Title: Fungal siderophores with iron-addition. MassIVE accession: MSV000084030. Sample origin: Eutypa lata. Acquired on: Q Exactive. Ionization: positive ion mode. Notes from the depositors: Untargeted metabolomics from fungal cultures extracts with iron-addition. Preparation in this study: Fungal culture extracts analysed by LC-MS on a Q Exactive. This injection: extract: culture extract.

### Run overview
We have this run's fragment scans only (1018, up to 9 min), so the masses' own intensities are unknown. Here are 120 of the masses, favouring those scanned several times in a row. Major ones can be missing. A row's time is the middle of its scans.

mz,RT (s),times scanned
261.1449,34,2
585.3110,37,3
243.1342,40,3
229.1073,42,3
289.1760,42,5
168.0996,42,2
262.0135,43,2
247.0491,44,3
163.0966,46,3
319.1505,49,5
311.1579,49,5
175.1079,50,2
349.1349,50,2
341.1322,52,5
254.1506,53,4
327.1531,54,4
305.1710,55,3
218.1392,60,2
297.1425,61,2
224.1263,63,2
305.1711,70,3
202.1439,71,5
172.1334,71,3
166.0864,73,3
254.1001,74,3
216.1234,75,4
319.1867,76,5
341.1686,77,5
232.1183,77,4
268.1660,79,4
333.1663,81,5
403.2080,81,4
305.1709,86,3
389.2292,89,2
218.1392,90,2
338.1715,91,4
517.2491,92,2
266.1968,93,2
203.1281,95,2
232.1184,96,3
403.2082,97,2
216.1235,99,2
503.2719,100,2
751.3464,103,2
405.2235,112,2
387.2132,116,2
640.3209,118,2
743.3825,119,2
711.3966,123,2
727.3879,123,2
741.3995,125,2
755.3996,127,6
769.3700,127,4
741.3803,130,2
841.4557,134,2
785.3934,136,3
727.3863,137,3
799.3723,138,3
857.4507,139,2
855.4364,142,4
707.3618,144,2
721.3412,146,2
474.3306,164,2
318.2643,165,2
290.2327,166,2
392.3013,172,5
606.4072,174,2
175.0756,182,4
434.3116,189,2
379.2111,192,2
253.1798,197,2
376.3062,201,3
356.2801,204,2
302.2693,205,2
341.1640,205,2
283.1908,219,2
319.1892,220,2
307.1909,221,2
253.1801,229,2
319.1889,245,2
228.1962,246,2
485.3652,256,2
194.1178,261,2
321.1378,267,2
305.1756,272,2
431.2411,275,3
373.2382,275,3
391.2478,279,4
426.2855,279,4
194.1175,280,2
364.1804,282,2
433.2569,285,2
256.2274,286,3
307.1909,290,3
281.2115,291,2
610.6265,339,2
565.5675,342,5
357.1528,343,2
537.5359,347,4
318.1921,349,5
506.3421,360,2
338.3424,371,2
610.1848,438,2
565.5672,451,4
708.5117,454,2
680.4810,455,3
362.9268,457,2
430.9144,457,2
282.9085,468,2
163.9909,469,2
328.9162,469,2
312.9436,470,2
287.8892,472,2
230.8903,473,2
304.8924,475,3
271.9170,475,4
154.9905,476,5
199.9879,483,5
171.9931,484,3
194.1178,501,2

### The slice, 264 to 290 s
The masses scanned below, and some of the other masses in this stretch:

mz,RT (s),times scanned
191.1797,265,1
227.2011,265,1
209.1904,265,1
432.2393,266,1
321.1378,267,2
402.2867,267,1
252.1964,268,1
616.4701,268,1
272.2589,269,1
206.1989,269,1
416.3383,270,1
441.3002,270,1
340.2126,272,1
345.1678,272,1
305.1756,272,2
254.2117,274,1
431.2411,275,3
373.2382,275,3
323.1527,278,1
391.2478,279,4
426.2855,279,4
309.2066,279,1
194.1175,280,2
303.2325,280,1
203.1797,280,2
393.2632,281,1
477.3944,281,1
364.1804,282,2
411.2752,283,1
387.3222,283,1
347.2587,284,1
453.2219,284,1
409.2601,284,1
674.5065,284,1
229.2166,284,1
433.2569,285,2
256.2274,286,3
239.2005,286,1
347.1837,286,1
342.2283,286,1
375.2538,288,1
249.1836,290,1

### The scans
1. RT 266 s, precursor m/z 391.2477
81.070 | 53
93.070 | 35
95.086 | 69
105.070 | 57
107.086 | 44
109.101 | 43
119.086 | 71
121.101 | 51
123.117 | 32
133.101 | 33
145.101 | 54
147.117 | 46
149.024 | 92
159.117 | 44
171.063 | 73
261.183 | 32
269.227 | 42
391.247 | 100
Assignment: Ion formula probably C23H35O5+.
Peaks: m/z 81.070 C6H9+; m/z 93.070 C7H9+; m/z 95.086 C7H11+; m/z 105.070 C8H9+; m/z 107.086 C8H11+; m/z 109.101 C8H13+; m/z 119.086 C9H11+; m/z 121.101 C9H13+; m/z 123.117 C9H15+; m/z 133.101 C10H13+; m/z 145.101 C11H13+; m/z 147.117 C11H15+; m/z 149.024 C8H5O3+; m/z 159.117 C12H15+; m/z 269.227 C20H29+; m/z 391.247 C23H35O5+ (precursor)
Possible structures for C23H34O5 [M+H]+ (probability): ALFADOLONE (aDOLONE) ACETATE, BP STANDARD, CC(=O)OCC(=O)C1CCC2C3CCC4CC(O)CCC4(C)C3C(=O)CC12C 0.11; not listed 0.89

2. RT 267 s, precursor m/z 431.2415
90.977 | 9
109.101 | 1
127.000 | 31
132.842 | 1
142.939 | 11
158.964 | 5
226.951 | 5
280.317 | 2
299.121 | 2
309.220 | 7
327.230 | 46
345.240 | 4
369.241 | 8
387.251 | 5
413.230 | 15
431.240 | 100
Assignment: Likely formula C23H36O6 ([M+Na]+, ion C23H36NaO6+).
Peaks: m/z 127.000 C3H4NaO4+; m/z 309.220 C20H30NaO+; m/z 327.230 C20H32NaO2+; m/z 345.240 C20H34NaO3+ loss of C3H2O3; m/z 369.241 C22H34NaO3+ loss of CH2O3; m/z 387.251 C22H36NaO4+ loss of CO2; m/z 413.230 C23H34NaO5+ loss of H2O; m/z 431.240 C23H36NaO6+ (precursor)
Possible structures for C23H36O6 [M+Na]+ (probability): CC1CCC2(C)C(COC(=O)CC(=O)O)=CCCC2C1(C)CCC1COC(O)C1 0.10; CC(=CCOC(=O)CC(=O)O)CCC1C(C)=CCC2C(C)(C)C(O)C(O)CC12C (in silico) 0.03; not listed 0.87

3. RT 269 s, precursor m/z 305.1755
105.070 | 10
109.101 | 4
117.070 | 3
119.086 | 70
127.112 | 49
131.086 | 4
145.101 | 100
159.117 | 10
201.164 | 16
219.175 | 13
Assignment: Ion formula C18H25O4+; adduct and structure open.
Peaks: m/z 105.070 C8H9+; m/z 119.086 C9H11+; m/z 127.112 C8H15O+; m/z 131.086 C10H11+; m/z 145.101 C11H13+; m/z 159.117 C12H15+; m/z 201.164 C15H21+; m/z 219.175 C15H23O+ loss of C3H2O3

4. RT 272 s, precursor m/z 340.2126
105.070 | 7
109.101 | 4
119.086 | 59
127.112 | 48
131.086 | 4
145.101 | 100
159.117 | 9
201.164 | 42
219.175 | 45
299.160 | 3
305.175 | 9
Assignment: Ion formula C18H30NO5+; adduct and structure open.
Peaks: m/z 105.070 C8H9+; m/z 119.086 C9H11+; m/z 127.112 C8H15O+; m/z 131.086 C10H11+; m/z 145.101 C11H13+; m/z 159.117 C12H15+; m/z 201.164 C15H21+; m/z 219.175 C15H23O+; m/z 305.175 C18H25O4+ loss of H2O + NH3

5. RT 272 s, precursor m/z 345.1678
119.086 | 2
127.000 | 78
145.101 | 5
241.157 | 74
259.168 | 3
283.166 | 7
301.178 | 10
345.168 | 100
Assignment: Likely formula C18H26O5 ([M+Na]+, ion C18H26NaO5+).
Peaks: m/z 127.000 C3H4NaO4+; m/z 145.101 C11H13+; m/z 241.157 C15H22NaO+; m/z 259.168 C15H24NaO2+ loss of C3H2O3; m/z 283.166 C17H24NaO2+ loss of CH2O3; m/z 301.178 C17H26NaO3+ loss of CO2; m/z 345.168 C18H26NaO5+ (precursor)

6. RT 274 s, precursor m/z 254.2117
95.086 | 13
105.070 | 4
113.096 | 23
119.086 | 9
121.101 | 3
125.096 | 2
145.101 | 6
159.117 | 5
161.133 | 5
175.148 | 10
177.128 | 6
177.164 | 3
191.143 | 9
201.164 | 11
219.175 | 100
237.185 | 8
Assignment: Likely formula C15H24O2 ([M+NH4]+, ion C15H28NO2+).
Peaks: m/z 95.086 C7H11+; m/z 105.070 C8H9+; m/z 113.096 C7H13O+; m/z 119.086 C9H11+; m/z 159.117 C12H15+; m/z 161.133 C12H17+; m/z 175.148 C13H19+; m/z 177.128 C12H17O+; m/z 191.143 C13H19O+; m/z 201.164 C15H21+ loss of 2 H2O + NH3; m/z 219.175 C15H23O+ loss of H2O + NH3; m/z 237.185 C15H25O2+ loss of NH3

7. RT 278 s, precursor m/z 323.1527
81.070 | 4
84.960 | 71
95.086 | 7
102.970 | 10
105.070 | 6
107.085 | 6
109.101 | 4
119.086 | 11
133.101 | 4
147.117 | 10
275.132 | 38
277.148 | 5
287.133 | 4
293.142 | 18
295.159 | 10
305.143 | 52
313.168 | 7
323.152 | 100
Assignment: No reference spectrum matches. Formula: undetermined. Mass differences fit H2O to 305.143, CO to 295.159, CH2O to 293.142. By mass alone: 147.117 C11H15+, 133.101 C10H13+, 119.086 C9H11+, 109.101 C8H13+, 107.085 C8H11+, 105.070 C8H9+, 95.086 C7H11+, 81.070 C6H9+.

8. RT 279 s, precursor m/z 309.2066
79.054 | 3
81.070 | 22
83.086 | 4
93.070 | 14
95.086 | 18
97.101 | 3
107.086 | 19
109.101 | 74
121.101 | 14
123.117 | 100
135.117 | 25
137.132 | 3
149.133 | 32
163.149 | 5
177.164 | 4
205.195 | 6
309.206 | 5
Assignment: Ion formula probably C18H29O4+.
Peaks: m/z 81.070 C6H9+; m/z 83.086 C6H11+; m/z 93.070 C7H9+; m/z 95.086 C7H11+; m/z 107.086 C8H11+; m/z 109.101 C8H13+; m/z 121.101 C9H13+; m/z 123.117 C9H15+; m/z 135.117 C10H15+; m/z 149.133 C11H17+; m/z 163.149 C12H19+; m/z 205.195 C15H25+; m/z 309.206 C18H29O4+ (precursor)

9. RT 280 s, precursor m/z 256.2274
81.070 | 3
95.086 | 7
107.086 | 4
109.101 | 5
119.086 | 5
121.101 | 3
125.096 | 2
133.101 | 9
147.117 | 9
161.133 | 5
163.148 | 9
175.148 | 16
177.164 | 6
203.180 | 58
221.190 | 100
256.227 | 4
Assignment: Likely formula C15H26O2 ([M+NH4]+, ion C15H30NO2+).
Peaks: m/z 95.086 C7H11+; m/z 109.101 C8H13+; m/z 119.086 C9H11+; m/z 133.101 C10H13+; m/z 161.133 C12H17+; m/z 163.148 C12H19+; m/z 175.148 C13H19+; m/z 177.164 C13H21+; m/z 203.180 C15H23+ loss of 2 H2O + NH3; m/z 221.190 C15H25O+ loss of H2O + NH3; m/z 256.227 C15H30NO2+ (precursor)

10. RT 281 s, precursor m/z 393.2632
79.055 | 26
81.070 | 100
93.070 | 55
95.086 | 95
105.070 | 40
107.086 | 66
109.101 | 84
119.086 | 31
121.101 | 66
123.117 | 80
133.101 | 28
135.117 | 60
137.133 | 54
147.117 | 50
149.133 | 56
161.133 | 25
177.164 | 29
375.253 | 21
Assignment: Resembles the [M+H-H2O]+ spectrum of 1-Naphthalenepentanoic acid, decahydro-2-hydroxy-beta,2,5,5,8a-pentamethyl-, (betaS,1R,2R,8aS)- (CC(CCC1C(C)(O)CCC2C(C)(C)CCCC21C)CC(=O)O, m/z 307.2632); the precursor differs by +C3H2O3. Ion formula C23H37O5+. Most simply a malonyl group added, position undetermined. The formula is firmer than the structure.
Peaks: m/z 79.055 C6H7+; m/z 81.070 C6H9+; m/z 93.070 C7H9+; m/z 95.086 C7H11+; m/z 105.070 C8H9+; m/z 107.086 C8H11+; m/z 109.101 C8H13+; m/z 119.086 C9H11+; m/z 121.101 C9H13+; m/z 123.117 C9H15+; m/z 133.101 C10H13+; m/z 135.117 C10H15+; m/z 137.133 C10H17+; m/z 147.117 C11H15+; m/z 149.133 C11H17+; m/z 161.133 C12H17+; m/z 177.164 C13H21+; m/z 375.253 C23H35O4+ loss of H2O

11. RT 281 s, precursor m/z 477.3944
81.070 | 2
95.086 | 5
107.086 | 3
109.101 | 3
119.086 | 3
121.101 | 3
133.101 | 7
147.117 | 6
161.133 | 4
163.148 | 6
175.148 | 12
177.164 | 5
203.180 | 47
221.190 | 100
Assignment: Comes out with scan 9, and together they fit one molecule, C15H26O2, as [M+NH4]+ there and [2M+H]+ here. The ion is then C30H53O4+.
Peaks: m/z 95.086 C7H11+; m/z 133.101 C10H13+; m/z 147.117 C11H15+; m/z 163.148 C12H19+; m/z 175.148 C13H19+; m/z 177.164 C13H21+; m/z 203.180 C15H23+; m/z 221.190 C15H25O+

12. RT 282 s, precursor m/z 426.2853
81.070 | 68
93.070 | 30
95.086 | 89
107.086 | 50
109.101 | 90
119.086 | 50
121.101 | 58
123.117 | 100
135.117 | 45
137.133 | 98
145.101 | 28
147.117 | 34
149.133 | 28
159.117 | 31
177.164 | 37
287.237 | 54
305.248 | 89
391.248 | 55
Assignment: This mass peaks at the same time as that of scan 2, and the two masses fit one molecule, C23H36O6, as [M+Na]+ there and [M+NH4]+ here. The ion is then C23H40NO6+.
Peaks: m/z 81.070 C6H9+; m/z 93.070 C7H9+; m/z 95.086 C7H11+; m/z 107.086 C8H11+; m/z 109.101 C8H13+; m/z 119.086 C9H11+; m/z 121.101 C9H13+; m/z 123.117 C9H15+; m/z 135.117 C10H15+; m/z 137.133 C10H17+; m/z 145.101 C11H13+; m/z 147.117 C11H15+; m/z 149.133 C11H17+; m/z 159.117 C12H15+; m/z 177.164 C13H21+; m/z 287.237 C20H31O+; m/z 305.248 C20H33O2+; m/z 391.248 C23H35O5+ loss of H2O + NH3

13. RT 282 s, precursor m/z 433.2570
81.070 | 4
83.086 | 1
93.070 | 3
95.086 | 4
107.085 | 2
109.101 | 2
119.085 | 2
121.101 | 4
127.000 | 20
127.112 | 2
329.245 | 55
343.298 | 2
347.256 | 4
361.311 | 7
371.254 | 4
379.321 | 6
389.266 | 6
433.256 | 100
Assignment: Likely formula C23H38O6 ([M+Na]+, ion C23H38NaO6+).
Peaks: m/z 81.070 C6H9+; m/z 93.070 C7H9+; m/z 95.086 C7H11+; m/z 109.101 C8H13+; m/z 121.101 C9H13+; m/z 127.000 C3H4NaO4+; m/z 127.112 C8H15O+; m/z 329.245 C20H34NaO2+; m/z 347.256 C20H36NaO3+ loss of C3H2O3; m/z 389.266 C22H38NaO4+ loss of CO2; m/z 433.256 C23H38NaO6+ (precursor)

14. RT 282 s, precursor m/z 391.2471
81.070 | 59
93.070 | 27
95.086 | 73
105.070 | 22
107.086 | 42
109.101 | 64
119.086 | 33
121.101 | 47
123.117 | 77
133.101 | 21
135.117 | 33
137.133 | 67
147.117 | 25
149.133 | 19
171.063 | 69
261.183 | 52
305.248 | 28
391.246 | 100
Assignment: Ion formula probably C23H35O5+. A better scan would help confirm this.
Peaks: m/z 81.070 C6H9+; m/z 93.070 C7H9+; m/z 95.086 C7H11+; m/z 105.070 C8H9+; m/z 107.086 C8H11+; m/z 109.101 C8H13+; m/z 119.086 C9H11+; m/z 121.101 C9H13+; m/z 123.117 C9H15+; m/z 133.101 C10H13+; m/z 135.117 C10H15+; m/z 137.133 C10H17+; m/z 147.117 C11H15+; m/z 149.133 C11H17+; m/z 305.248 C20H33O2+ loss of C3H2O3; m/z 391.246 C23H35O5+ (precursor)

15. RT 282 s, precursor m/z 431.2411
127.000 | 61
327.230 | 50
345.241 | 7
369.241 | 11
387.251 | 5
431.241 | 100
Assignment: Likely formula C23H36O6 ([M+Na]+, ion C23H36NaO6+). Likely class: Prenol lipids.
Peaks: m/z 127.000 C3H4NaO4+; m/z 327.230 C20H32NaO2+; m/z 345.241 C20H34NaO3+ loss of C3H2O3; m/z 369.241 C22H34NaO3+ loss of CH2O3; m/z 387.251 C22H36NaO4+ loss of CO2; m/z 431.241 C23H36NaO6+ (precursor)
Possible structures for C23H36O6 [M+Na]+ (probability): CC1CCC2(C)C(COC(=O)CC(=O)O)=CCCC2C1(C)CCC1COC(O)C1 0.10; CC(=CCOC(=O)CC(=O)O)CCC1C(C)=CCC2C(C)(C)C(O)C(O)CC12C (in silico) 0.03; not listed 0.87

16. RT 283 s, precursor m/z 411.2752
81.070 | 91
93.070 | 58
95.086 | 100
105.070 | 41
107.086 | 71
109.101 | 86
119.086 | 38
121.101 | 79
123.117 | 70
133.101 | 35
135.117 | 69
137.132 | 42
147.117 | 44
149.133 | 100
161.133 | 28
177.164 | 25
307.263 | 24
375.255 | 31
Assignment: Comes out with scan 13, and the two masses fit one molecule, C23H38O6, as [M+Na]+ there and [M+H]+ here. That would make the ion C23H39O6+.
Peaks: m/z 81.070 C6H9+; m/z 93.070 C7H9+; m/z 95.086 C7H11+; m/z 105.070 C8H9+; m/z 107.086 C8H11+; m/z 109.101 C8H13+; m/z 119.086 C9H11+; m/z 121.101 C9H13+; m/z 123.117 C9H15+; m/z 133.101 C10H13+; m/z 135.117 C10H15+; m/z 137.132 C10H17+; m/z 147.117 C11H15+; m/z 149.133 C11H17+; m/z 161.133 C12H17+; m/z 177.164 C13H21+; m/z 307.263 C20H35O2+

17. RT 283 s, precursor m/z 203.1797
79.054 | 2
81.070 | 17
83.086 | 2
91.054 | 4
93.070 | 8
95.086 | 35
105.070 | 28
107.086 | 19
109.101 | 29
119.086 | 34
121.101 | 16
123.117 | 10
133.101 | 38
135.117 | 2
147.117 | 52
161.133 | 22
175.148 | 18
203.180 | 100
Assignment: Ion formula C15H23+; adduct and structure open.
Peaks: m/z 79.054 C6H7+; m/z 81.070 C6H9+; m/z 83.086 C6H11+; m/z 91.054 C7H7+; m/z 93.070 C7H9+; m/z 95.086 C7H11+; m/z 105.070 C8H9+ loss of C7H14; m/z 107.086 C8H11+ loss of C7H12; m/z 109.101 C8H13+ loss of C7H10; m/z 119.086 C9H11+ loss of C6H12; m/z 121.101 C9H13+ loss of C6H10; m/z 123.117 C9H15+ loss of C6H8; m/z 133.101 C10H13+ loss of C5H10; m/z 135.117 C10H15+ loss of C5H8; m/z 147.117 C11H15+ loss of C4H8; m/z 161.133 C12H17+ loss of C3H6; m/z 175.148 C13H19+ loss of C2H4; m/z 203.180 C15H23+ (precursor)

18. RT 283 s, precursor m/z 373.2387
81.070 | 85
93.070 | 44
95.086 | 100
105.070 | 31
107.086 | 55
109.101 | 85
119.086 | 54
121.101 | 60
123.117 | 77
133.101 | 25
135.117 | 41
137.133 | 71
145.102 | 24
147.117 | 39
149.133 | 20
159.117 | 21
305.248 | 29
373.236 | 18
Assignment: Ion formula C23H33O4+; adduct and structure open.
Peaks: m/z 81.070 C6H9+; m/z 93.070 C7H9+; m/z 95.086 C7H11+; m/z 105.070 C8H9+; m/z 107.086 C8H11+; m/z 109.101 C8H13+; m/z 119.086 C9H11+; m/z 121.101 C9H13+; m/z 123.117 C9H15+; m/z 133.101 C10H13+; m/z 135.117 C10H15+; m/z 137.133 C10H17+; m/z 145.102 C11H13+; m/z 147.117 C11H15+; m/z 149.133 C11H17+; m/z 159.117 C12H15+; m/z 373.236 C23H33O4+ (precursor)

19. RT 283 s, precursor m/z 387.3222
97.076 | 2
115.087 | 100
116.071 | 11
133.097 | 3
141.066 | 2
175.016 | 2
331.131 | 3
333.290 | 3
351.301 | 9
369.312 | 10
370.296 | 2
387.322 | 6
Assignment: [M+H]+ of C21H42N2O4; a weak lead is 3-hydroxyhexadecanoyl ornithine, CCCCCCCCCCCCCC(O)CC(=O)NC(CCCN)C(=O)O or something close to it.
Peaks: m/z 115.087 C5H11N2O+; m/z 116.071 C5H10NO2+; m/z 351.301 C21H39N2O2+ loss of 2 H2O; m/z 369.312 C21H41N2O3+ loss of H2O; m/z 387.322 C21H43N2O4+ (precursor)

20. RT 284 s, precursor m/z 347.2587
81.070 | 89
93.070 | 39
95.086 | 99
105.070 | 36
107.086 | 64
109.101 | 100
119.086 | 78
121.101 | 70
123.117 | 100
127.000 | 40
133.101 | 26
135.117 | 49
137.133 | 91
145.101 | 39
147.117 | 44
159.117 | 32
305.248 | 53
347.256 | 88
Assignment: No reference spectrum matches. Ranked ion formulas (unconfirmed): C22H35O3+, score 0.89. Under C22H35O3+: peaks explained: 305.248 C20H33O2+, 159.117 C12H15+, 147.117 C11H15+, 145.101 C11H13+, 137.133 C10H17+, 135.117 C10H15+, 133.101 C10H13+, 123.117 C9H15+, 121.101 C9H13+, 119.086 C9H11+, 109.101 C8H13+, 107.086 C8H11+, 105.070 C8H9+, 95.086 C7H11+, 93.070 C7H9+, 81.070 C6H9+. Mass differences fit C2H2O to 305.248.

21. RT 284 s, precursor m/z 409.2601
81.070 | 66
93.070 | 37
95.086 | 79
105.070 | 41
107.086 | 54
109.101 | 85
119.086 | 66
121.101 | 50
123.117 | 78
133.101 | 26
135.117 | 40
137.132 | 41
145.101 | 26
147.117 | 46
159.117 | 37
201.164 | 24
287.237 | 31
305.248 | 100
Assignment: Ion formula probably C23H37O6+. This ion alone may not settle the call.
Peaks: m/z 81.070 C6H9+; m/z 93.070 C7H9+; m/z 95.086 C7H11+; m/z 105.070 C8H9+; m/z 107.086 C8H11+; m/z 109.101 C8H13+; m/z 119.086 C9H11+; m/z 121.101 C9H13+; m/z 123.117 C9H15+; m/z 133.101 C10H13+; m/z 135.117 C10H15+; m/z 137.132 C10H17+; m/z 145.101 C11H13+; m/z 147.117 C11H15+; m/z 159.117 C12H15+; m/z 201.164 C15H21+; m/z 287.237 C20H31O+; m/z 305.248 C20H33O2+

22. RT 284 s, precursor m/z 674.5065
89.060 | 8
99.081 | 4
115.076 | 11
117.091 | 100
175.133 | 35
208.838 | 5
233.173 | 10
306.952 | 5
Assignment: [M+NH4]+ of C33H68O12; best candidate, uncertain: PPG (11), CC(O)COC(C)COC(C)COC(C)COC(C)COC(C)COC(C)COC(C)COC(C)COC(C)COC(C)CO. Likely class: Organooxygen compounds.
Peaks: m/z 89.060 C4H9O2+; m/z 99.081 C6H11O+; m/z 115.076 C6H11O2+; m/z 117.091 C6H13O2+; m/z 175.133 C9H19O3+
Possible structures for C33H68O12 [M+NH4]+ (probability): PPG (11), CC(O)COC(C)COC(C)COC(C)COC(C)COC(C)COC(C)COC(C)COC(C)COC(C)COC(C)CO 0.70; not listed 0.30

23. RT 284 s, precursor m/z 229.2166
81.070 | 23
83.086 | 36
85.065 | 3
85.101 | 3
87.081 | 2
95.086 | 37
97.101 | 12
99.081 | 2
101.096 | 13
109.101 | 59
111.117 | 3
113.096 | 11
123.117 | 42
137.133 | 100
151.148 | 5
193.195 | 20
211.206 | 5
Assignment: Likely formula C14H28O2 ([M+H]+, ion C14H29O2+).
Peaks: m/z 81.070 C6H9+; m/z 83.086 C6H11+; m/z 95.086 C7H11+; m/z 97.101 C7H13+; m/z 101.096 C6H13O+; m/z 109.101 C8H13+; m/z 113.096 C7H13O+; m/z 123.117 C9H15+; m/z 151.148 C11H19+; m/z 193.195 C14H25+ loss of 2 H2O; m/z 211.206 C14H27O+ loss of H2O

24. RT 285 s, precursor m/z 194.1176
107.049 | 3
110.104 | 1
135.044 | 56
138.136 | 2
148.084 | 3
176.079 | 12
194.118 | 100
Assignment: Ion formula C11H16NO2+; adduct and structure open.
Peaks: m/z 107.049 C7H7O+ loss of C4H9NO; m/z 135.044 C8H7O2+ loss of C3H9N; m/z 194.118 C11H16NO2+ (precursor)

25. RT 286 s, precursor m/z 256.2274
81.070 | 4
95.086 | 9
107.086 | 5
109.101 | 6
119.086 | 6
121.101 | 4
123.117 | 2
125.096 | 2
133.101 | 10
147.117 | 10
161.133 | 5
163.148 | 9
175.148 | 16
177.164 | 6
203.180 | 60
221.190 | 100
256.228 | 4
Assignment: Ion formula C15H30NO2+; adduct and structure open.
Peaks: m/z 95.086 C7H11+; m/z 107.086 C8H11+; m/z 109.101 C8H13+; m/z 119.086 C9H11+; m/z 133.101 C10H13+; m/z 161.133 C12H17+; m/z 163.148 C12H19+; m/z 175.148 C13H19+; m/z 177.164 C13H21+; m/z 203.180 C15H23+ loss of 2 H2O + NH3; m/z 221.190 C15H25O+ loss of H2O + NH3; m/z 256.228 C15H30NO2+ (precursor)

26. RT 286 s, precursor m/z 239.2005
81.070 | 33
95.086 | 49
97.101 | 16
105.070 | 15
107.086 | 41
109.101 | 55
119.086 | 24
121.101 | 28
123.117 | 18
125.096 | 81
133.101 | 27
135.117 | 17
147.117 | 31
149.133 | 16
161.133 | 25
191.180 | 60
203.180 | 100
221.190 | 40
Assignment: Elutes with scan 9, and the two masses fit one molecule, C15H26O2, as [M+NH4]+ there and [M+H]+ here. The ion is then C15H27O2+.
Peaks: m/z 81.070 C6H9+; m/z 95.086 C7H11+; m/z 97.101 C7H13+; m/z 105.070 C8H9+; m/z 107.086 C8H11+; m/z 109.101 C8H13+; m/z 119.086 C9H11+; m/z 121.101 C9H13+; m/z 123.117 C9H15+; m/z 125.096 C8H13O+; m/z 135.117 C10H15+; m/z 149.133 C11H17+ loss of C4H10O2; m/z 161.133 C12H17+; m/z 191.180 C14H23+ loss of CH4O2; m/z 203.180 C15H23+ loss of 2 H2O; m/z 221.190 C15H25O+ loss of H2O

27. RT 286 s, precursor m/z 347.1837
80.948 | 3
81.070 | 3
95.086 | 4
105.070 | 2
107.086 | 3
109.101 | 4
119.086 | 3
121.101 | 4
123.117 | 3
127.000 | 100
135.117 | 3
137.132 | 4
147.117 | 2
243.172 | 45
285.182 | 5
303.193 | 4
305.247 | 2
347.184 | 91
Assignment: Likely formula C18H28O5 ([M+Na]+, ion C18H28NaO5+).
Peaks: m/z 127.000 C3H4NaO4+; m/z 243.172 C15H24NaO+; m/z 303.193 C17H28NaO3+ loss of CO2; m/z 347.184 C18H28NaO5+ (precursor)
Possible structures for C18H28O5 [M+Na]+ (probability): CC1CCC(O)(C(C)C)C2C=C(COC(=O)CC(=O)O)CCC12 0.17; CC1CCC(C(C)(C)O)C2C=C(COC(=O)CC(=O)O)CCC12 0.07; not listed 0.76

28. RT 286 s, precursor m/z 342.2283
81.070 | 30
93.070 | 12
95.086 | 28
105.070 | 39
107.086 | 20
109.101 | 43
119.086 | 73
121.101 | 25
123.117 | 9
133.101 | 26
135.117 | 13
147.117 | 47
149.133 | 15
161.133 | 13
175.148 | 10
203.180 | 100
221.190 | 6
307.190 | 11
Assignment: Appears at about the same time as scan 27, and together they fit one molecule, C18H28O5, as [M+Na]+ there and [M+NH4]+ here. So this ion is probably C18H32NO5+.
Peaks: m/z 81.070 C6H9+; m/z 93.070 C7H9+; m/z 95.086 C7H11+; m/z 105.070 C8H9+; m/z 107.086 C8H11+; m/z 109.101 C8H13+; m/z 119.086 C9H11+; m/z 121.101 C9H13+; m/z 123.117 C9H15+; m/z 133.101 C10H13+; m/z 135.117 C10H15+; m/z 147.117 C11H15+; m/z 149.133 C11H17+; m/z 161.133 C12H17+; m/z 175.148 C13H19+; m/z 203.180 C15H23+; m/z 221.190 C15H25O+; m/z 307.190 C18H27O4+ loss of H2O + NH3
Possible structures for C18H28O5 [M+NH4]+ (probability): CC1CCC(O)(C(C)C)C2C=C(COC(=O)CC(=O)O)CCC12 0.17; CC1CCC(C(C)(C)O)C2C=C(COC(=O)CC(=O)O)CCC12 0.07; not listed 0.76

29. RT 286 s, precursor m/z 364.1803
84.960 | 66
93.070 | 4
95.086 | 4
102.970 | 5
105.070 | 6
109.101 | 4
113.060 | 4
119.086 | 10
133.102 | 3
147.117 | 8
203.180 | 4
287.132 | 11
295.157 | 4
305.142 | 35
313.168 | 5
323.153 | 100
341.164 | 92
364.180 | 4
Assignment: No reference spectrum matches. Formula: undetermined. By mass alone: 147.117 C11H15+, 119.086 C9H11+, 105.070 C8H9+.

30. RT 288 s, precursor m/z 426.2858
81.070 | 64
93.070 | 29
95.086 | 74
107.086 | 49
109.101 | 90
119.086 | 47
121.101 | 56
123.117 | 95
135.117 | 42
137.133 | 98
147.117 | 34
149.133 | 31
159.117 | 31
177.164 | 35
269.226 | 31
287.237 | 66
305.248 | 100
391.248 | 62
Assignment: This mass peaks at the same time as that of scan 2, and the two masses fit one molecule, C23H36O6, as [M+Na]+ there and [M+NH4]+ here. So this ion is probably C23H40NO6+.
Peaks: m/z 81.070 C6H9+; m/z 93.070 C7H9+; m/z 95.086 C7H11+; m/z 107.086 C8H11+; m/z 109.101 C8H13+; m/z 119.086 C9H11+; m/z 121.101 C9H13+; m/z 123.117 C9H15+; m/z 135.117 C10H15+; m/z 137.133 C10H17+; m/z 147.117 C11H15+; m/z 149.133 C11H17+; m/z 159.117 C12H15+; m/z 177.164 C13H21+; m/z 269.226 C20H29+; m/z 287.237 C20H31O+; m/z 305.248 C20H33O2+; m/z 391.248 C23H35O5+ loss of H2O + NH3

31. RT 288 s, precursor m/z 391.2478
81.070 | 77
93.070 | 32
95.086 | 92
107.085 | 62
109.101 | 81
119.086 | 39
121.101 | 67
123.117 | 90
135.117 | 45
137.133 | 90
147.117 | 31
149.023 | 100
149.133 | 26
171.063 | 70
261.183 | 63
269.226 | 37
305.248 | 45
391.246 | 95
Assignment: Ion formula probably C23H35O5+.
Peaks: m/z 81.070 C6H9+; m/z 93.070 C7H9+; m/z 95.086 C7H11+; m/z 107.085 C8H11+; m/z 109.101 C8H13+; m/z 119.086 C9H11+; m/z 121.101 C9H13+; m/z 123.117 C9H15+; m/z 135.117 C10H15+; m/z 137.133 C10H17+; m/z 147.117 C11H15+; m/z 149.023 C8H5O3+; m/z 149.133 C11H17+; m/z 269.226 C20H29+; m/z 305.248 C20H33O2+ loss of C3H2O3; m/z 391.246 C23H35O5+ (precursor)

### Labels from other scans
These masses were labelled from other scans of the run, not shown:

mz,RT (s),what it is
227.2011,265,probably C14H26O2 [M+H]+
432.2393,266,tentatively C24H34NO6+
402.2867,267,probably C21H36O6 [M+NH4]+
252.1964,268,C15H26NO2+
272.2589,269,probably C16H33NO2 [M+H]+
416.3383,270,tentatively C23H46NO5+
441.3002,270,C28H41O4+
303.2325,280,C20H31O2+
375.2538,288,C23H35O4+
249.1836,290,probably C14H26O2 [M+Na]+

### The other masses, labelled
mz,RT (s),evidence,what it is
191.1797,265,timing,probably [M+H-2H2O]+ of the molecule that gives 227.2011 (C14H26O2)
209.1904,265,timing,probably [M+H-H2O]+ of the molecule that gives 227.2011 (C14H26O2)
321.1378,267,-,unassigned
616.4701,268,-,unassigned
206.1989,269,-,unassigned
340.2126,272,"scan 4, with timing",probably [M+NH4]+ of the molecule that gives 345.1678 (C18H26O5)
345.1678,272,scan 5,probably C18H26O5 [M+Na]+
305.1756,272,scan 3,C18H25O4+
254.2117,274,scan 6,probably C15H24O2 [M+NH4]+
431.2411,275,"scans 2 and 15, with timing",probably [M+Na]+ of the molecule that gives 426.2855 (C23H36O6)
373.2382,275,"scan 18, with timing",probably [M+H-2H2O]+ of the molecule that gives 426.2855 (C23H36O6)
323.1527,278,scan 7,unassigned
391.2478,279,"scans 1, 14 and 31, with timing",probably [M+H-H2O]+ of the molecule that gives 426.2855 (C23H36O6)
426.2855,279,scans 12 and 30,probably C23H36O6 [M+NH4]+
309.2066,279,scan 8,tentatively C18H29O4+
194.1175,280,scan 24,C11H16NO2+
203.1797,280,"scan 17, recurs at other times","C15H23+ (perhaps background, or a peak's tail)"
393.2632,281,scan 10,C23H37O5+
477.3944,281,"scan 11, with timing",probably [2M+H]+ of the molecule that gives 239.2005 (C15H26O2)
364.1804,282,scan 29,unassigned
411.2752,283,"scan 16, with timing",probably [M+H]+ of the molecule that gives 433.2569 (C23H38O6)
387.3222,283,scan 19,"tentatively 3-hydroxyhexadecanoyl ornithine or an isomer, C21H42N2O4 [M+H]+"
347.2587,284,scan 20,unassigned
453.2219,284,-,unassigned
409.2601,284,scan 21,tentatively C23H37O6+
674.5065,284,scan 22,"tentatively PPG (11), C33H68O12 [M+NH4]+, usually a lab contaminant"
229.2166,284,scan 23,probably C14H28O2 [M+H]+
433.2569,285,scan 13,probably C23H38O6 [M+Na]+
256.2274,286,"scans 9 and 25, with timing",probably [M+NH4]+ of the molecule that gives 239.2005 (C15H26O2)
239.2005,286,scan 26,probably C15H26O2 [M+H]+
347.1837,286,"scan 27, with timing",probably [M+Na]+ of the molecule that gives 342.2283 (C18H28O5)
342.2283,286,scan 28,probably C18H28O5 [M+NH4]+

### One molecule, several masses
- At 265 s, 3 masses probably come from one molecule, C14H26O2: 227.2011 [M+H]+, 209.1904 [M+H-H2O]+ and 191.1797 [M+H-2H2O]+.
- At 272 s, 2 masses probably come from one molecule, C18H26O5: 345.1678 [M+Na]+ and 340.2126 [M+NH4]+.
- At 279 s, 4 masses probably come from one molecule, C23H36O6: 426.2855 [M+NH4]+, 431.2411 [M+Na]+, 391.2478 [M+H-H2O]+ and 373.2382 [M+H-2H2O]+.
- At 285 s, 2 masses probably come from one molecule, C23H38O6: 433.2569 [M+Na]+ and 411.2752 [M+H]+.
- At 286 s, 3 masses probably come from one molecule, C15H26O2: 239.2005 [M+H]+, 256.2274 [M+NH4]+ and 477.3944 [2M+H]+.
- At 286 s, 2 masses probably come from one molecule, C18H28O5: 342.2283 [M+NH4]+ and 347.1837 [M+Na]+.